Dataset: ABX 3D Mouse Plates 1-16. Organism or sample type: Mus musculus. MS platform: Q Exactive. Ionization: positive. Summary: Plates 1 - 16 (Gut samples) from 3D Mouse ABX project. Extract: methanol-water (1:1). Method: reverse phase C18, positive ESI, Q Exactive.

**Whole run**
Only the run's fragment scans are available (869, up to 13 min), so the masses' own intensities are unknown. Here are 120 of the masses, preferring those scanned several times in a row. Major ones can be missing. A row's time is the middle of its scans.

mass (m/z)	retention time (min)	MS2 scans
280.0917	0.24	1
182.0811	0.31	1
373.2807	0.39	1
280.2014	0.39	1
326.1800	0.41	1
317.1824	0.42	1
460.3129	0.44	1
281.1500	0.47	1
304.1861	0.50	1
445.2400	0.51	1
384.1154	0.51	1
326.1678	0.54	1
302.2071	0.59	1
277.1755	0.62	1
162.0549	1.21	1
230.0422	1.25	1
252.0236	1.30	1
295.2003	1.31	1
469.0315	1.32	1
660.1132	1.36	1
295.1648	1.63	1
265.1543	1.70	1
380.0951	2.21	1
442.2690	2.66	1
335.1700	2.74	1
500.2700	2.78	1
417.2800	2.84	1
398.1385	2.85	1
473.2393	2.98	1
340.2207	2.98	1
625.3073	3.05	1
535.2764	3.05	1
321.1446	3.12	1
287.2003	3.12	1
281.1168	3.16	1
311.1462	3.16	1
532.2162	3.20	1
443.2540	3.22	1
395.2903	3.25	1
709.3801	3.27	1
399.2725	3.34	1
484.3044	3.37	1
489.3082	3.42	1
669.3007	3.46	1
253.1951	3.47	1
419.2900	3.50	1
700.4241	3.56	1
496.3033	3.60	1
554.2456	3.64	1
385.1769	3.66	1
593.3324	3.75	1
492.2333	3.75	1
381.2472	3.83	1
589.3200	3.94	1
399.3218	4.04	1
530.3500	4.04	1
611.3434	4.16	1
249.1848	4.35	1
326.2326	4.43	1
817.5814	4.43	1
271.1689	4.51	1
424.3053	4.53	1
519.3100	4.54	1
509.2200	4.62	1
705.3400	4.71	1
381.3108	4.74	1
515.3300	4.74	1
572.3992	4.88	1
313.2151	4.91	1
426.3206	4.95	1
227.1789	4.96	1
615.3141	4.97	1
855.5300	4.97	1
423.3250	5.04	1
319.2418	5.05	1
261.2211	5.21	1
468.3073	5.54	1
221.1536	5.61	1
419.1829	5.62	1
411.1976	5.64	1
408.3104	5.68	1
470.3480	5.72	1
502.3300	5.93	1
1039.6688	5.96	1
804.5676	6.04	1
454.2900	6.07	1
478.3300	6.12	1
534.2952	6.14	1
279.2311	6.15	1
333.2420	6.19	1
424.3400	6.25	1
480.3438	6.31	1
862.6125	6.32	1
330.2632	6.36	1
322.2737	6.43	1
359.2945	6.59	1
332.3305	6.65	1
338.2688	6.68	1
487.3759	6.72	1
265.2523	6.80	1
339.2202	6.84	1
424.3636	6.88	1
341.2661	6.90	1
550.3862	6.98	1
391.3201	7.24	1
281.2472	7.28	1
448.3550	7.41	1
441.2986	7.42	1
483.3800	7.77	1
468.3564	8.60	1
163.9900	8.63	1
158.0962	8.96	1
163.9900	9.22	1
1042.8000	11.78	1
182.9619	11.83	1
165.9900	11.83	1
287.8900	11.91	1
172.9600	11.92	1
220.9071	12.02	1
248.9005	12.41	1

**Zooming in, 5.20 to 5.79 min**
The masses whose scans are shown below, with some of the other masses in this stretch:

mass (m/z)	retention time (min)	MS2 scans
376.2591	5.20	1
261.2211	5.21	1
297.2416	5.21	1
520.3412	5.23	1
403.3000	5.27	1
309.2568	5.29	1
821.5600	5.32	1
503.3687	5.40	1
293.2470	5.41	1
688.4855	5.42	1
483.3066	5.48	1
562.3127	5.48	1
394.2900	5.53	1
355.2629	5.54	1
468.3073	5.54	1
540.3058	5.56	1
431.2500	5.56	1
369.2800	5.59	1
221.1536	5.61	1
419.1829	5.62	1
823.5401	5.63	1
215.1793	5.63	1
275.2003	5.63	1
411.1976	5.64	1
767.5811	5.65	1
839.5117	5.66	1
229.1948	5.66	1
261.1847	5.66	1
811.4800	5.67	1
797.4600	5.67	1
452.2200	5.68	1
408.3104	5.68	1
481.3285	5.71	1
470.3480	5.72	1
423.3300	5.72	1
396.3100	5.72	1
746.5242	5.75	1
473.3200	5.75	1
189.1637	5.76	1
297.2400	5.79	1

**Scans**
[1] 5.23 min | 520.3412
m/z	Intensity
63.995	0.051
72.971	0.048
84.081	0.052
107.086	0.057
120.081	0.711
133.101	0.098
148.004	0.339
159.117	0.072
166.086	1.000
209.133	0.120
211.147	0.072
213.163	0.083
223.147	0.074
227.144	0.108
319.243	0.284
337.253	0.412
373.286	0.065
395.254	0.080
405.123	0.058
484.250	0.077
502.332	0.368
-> The ion is C33H46NO4+.

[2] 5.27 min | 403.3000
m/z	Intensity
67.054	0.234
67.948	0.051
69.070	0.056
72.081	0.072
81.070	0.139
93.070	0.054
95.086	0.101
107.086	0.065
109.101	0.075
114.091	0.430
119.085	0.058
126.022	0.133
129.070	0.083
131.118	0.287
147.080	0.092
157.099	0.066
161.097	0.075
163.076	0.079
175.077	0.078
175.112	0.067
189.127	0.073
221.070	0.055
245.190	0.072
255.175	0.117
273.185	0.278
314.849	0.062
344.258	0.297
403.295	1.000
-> Small ions: 131.118 C6H15N2O+, 114.091 C6H12NO+, 95.086 C7H11+, 81.070 C6H9+, 67.054 C5H7+.

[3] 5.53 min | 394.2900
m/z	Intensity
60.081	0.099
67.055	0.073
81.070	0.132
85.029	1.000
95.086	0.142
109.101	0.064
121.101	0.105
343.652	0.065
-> Small ions: 121.101 C9H13+, 95.086 C7H11+, 85.029 C4H5O2+, 81.070 C6H9+, 60.081 C3H10N+. Commonly read as 85.029 (the acylcarnitine marker), though other structures fit.

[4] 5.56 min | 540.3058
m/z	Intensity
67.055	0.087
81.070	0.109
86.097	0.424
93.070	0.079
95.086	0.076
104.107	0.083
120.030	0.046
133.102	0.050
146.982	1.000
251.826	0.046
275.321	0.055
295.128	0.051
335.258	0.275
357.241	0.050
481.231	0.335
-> Fragment formulas: 481.231 C23H39NaO7P+, 335.258 C21H35O3+, 146.982 C2H5NaO4P+, 86.097 C5H12N+, 81.070 C6H9+, 67.055 C5H7+. A weak lead: LPC 18:3, C26H48NO7P, [M+Na]+.

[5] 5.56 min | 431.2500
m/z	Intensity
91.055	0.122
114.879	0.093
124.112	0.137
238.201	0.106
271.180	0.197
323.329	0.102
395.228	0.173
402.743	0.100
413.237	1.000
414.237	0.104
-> Tentative composition C28H32FN2O+. This scan alone may not settle the call.

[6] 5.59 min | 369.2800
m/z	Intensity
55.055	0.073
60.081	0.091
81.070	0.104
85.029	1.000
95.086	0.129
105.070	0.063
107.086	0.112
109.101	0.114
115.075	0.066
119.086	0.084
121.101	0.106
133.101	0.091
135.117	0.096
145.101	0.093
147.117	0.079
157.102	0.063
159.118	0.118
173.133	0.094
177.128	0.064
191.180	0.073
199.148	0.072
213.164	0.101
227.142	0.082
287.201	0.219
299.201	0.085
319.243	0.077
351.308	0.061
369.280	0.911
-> Fragments: 287.201 C19H27O2+, 159.118 C12H15+, 109.101 C8H13+, 107.086 C8H11+, 95.086 C7H11+, 85.029 C4H5O2+. Ion C25H37O2+, likely [M+H-2H2O]+ of C25H40O4; structure open.

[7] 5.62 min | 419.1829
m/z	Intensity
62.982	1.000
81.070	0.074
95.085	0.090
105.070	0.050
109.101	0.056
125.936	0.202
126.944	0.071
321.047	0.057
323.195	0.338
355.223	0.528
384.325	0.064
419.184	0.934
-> Small ions: 109.101 C8H13+, 105.070 C8H9+, 95.085 C7H11+, 81.070 C6H9+.

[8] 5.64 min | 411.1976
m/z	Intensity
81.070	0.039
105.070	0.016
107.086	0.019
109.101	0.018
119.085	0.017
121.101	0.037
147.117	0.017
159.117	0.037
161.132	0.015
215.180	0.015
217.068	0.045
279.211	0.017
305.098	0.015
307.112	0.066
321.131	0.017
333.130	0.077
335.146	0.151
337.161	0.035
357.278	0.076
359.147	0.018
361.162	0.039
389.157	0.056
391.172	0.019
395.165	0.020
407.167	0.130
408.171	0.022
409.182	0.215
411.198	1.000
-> Small ions: 159.117 C12H15+, 121.101 C9H13+, 109.101 C8H13+, 107.086 C8H11+, 81.070 C6H9+.

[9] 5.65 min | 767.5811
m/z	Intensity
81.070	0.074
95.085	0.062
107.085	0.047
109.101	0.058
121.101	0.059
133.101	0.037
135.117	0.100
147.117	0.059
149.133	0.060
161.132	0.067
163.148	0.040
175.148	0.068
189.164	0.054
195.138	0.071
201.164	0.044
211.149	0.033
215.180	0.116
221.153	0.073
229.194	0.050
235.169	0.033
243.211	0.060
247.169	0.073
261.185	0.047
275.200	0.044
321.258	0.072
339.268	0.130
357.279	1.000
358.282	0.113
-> Fragments: 357.279 C24H37O2+, 339.268 C24H35O+, 215.180 C16H23+, 135.117 C10H15+. Tentatively CC(CCC(=O)OC1CCC2(C)C(CCC3C2CC(O)C2(C)C(C(C)CCC(=O)O)CCC32)C1)C1CCC2C3CCC4CC(O)CCC4(C)C3CC(O)C12C or a related isomer (C48H78O7, [M+H]+). Likely class: Steroids and steroid derivatives.

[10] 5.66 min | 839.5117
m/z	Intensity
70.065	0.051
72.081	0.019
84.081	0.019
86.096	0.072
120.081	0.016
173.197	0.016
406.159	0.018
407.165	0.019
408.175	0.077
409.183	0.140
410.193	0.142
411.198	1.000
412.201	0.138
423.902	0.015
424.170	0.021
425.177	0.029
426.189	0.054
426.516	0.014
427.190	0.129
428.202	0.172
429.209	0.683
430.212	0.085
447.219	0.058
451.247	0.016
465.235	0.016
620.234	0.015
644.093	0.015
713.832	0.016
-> Small ions: 86.096 C5H12N+, 70.065 C4H8N+.

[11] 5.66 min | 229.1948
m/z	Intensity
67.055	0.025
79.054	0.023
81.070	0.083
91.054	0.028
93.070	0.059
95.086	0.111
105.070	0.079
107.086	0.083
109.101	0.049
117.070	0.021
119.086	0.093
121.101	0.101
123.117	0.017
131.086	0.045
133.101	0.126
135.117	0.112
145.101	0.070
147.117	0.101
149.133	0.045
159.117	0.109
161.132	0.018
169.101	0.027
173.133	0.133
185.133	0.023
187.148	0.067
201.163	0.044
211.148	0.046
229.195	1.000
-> Assigned product ions: 173.133 C13H17+, 135.117 C10H15+, 133.101 C10H13+, 95.086 C7H11+. The ion is C17H25+.

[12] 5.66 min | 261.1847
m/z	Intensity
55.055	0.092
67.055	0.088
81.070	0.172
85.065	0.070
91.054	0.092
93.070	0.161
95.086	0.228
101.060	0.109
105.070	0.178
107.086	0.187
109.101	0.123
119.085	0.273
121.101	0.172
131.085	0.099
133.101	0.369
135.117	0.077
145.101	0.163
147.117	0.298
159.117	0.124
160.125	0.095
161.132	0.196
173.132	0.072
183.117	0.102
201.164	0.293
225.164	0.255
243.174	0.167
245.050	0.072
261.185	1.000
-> Fragments: 201.164 C15H21+, 147.117 C11H15+, 133.101 C10H13+, 119.085 C9H11+. The ion is C17H25O2+. Possibly formed in the source.

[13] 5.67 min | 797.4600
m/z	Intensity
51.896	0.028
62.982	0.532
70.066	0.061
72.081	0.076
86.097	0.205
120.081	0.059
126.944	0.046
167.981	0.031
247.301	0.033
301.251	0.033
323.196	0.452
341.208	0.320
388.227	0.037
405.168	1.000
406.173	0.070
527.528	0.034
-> Small ions: 120.081 C8H10N+, 86.097 C5H12N+, 72.081 C4H10N+, 70.066 C4H8N+. Commonly read as 86.097 (leucine or isoleucine immonium), though other structures fit.

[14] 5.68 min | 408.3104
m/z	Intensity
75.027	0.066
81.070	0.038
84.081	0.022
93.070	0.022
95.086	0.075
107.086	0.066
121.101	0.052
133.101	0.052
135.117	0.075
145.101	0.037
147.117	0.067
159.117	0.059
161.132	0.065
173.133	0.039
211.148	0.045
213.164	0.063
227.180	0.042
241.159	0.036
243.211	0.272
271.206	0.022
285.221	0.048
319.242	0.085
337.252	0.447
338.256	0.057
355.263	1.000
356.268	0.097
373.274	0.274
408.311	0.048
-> Assigned ions: 373.274 C24H37O3+, 355.263 C24H35O2+, 337.252 C24H33O+, 243.211 C18H27+. Tentatively 7alpha-hydroxy-3-oxo-5beta-cholan-24-oate, CC(CCC(=O)O)C1CCC2C3C(O)CC4CC(=O)CCC4(C)C3CCC12C or a related isomer (C24H38O4, [M+NH4]+).

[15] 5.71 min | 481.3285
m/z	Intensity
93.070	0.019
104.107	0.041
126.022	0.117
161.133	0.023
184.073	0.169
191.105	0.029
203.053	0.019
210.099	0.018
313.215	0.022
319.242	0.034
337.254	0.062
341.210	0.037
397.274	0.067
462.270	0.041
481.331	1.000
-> Small ions: 161.133 C12H17+, 104.107 C5H14NO+, 93.070 C7H9+. Commonly read as 104.107 (choline), though other structures fit.

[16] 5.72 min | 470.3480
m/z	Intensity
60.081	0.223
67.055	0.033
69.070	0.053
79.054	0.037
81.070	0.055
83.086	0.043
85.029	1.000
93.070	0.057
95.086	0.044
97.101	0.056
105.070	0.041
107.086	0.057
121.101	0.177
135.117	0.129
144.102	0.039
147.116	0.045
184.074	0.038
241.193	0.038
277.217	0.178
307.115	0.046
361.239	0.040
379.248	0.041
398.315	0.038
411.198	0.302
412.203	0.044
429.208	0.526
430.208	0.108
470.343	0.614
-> acylcarnitine; CAR 19:2;O2; C26H47NO6; [M+H]+. Only the carbons, unsaturation and extra oxygens of the chain are known.

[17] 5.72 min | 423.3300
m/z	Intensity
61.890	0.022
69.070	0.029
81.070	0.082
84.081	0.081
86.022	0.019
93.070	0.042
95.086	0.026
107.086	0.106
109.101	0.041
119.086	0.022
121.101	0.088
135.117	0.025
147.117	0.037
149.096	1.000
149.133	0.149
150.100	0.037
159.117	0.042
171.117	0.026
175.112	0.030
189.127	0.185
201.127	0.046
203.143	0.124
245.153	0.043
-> Tentative formulas, best first: C22H47O7+ 0.21. Small ions: 149.133 C11H17+, 149.096 C10H13O+, 121.101 C9H13+, 107.086 C8H11+, 81.070 C6H9+.

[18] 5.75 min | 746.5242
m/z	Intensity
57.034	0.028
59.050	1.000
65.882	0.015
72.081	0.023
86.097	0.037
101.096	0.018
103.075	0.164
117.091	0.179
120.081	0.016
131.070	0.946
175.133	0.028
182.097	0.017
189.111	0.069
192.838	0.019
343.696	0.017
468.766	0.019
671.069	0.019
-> Fragment formulas: 131.070 C6H11O3+, 117.091 C6H13O2+, 59.050 C3H7O+. Tentative composition C36H76NO14+.

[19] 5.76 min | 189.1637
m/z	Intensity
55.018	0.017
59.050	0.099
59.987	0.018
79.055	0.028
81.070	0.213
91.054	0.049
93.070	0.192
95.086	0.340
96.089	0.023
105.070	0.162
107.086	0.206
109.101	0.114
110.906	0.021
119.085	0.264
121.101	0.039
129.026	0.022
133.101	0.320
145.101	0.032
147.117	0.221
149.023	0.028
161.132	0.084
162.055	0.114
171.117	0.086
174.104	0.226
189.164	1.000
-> Peaks explained: 133.101 C10H13+, 95.086 C7H11+. The ion is C14H21+.

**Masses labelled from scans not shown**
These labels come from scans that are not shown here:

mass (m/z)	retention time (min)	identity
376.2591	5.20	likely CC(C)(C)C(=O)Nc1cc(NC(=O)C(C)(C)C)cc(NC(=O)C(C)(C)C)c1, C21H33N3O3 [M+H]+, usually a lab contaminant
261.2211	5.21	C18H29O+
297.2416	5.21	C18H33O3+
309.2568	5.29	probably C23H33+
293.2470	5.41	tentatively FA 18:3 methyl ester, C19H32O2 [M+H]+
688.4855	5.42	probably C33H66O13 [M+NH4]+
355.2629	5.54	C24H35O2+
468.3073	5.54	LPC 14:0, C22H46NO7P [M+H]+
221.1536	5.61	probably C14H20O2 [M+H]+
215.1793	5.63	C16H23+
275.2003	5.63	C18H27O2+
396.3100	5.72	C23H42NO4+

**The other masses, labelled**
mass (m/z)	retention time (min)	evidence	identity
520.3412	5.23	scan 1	C33H46NO4+
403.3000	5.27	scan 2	no label
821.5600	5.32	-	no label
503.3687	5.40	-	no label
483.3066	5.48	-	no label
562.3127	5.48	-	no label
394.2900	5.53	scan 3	no label
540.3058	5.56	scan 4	tentatively LPC 18:3, C26H48NO7P [M+Na]+
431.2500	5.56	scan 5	tentatively C28H32FN2O+
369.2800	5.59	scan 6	probably C25H40O4 [M+H-2H2O]+
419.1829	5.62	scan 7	no label
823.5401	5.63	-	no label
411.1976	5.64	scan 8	no label
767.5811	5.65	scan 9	tentatively CC(CCC(=O)OC1CCC2(C)C(CCC3C2CC(O)C2(C)C(C(C)CCC(=O)O)CCC32)C1)C1CCC2C3CCC4CC(O)CCC4(C)C3CC(O)C12C or an isomer, C48H78O7 [M+H]+
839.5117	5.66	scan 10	no label
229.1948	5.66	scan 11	C17H25+
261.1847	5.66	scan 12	C17H25O2+
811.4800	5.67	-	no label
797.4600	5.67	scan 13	no label
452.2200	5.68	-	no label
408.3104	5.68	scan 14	tentatively 7alpha-hydroxy-3-oxo-5beta-cholan-24-oate or an isomer, C24H38O4 [M+NH4]+
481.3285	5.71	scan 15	no label
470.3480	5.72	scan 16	CAR 19:2;O2, C26H47NO6 [M+H]+
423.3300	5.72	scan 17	no label
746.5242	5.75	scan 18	tentatively C36H76NO14+
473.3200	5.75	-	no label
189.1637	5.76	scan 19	C14H21+
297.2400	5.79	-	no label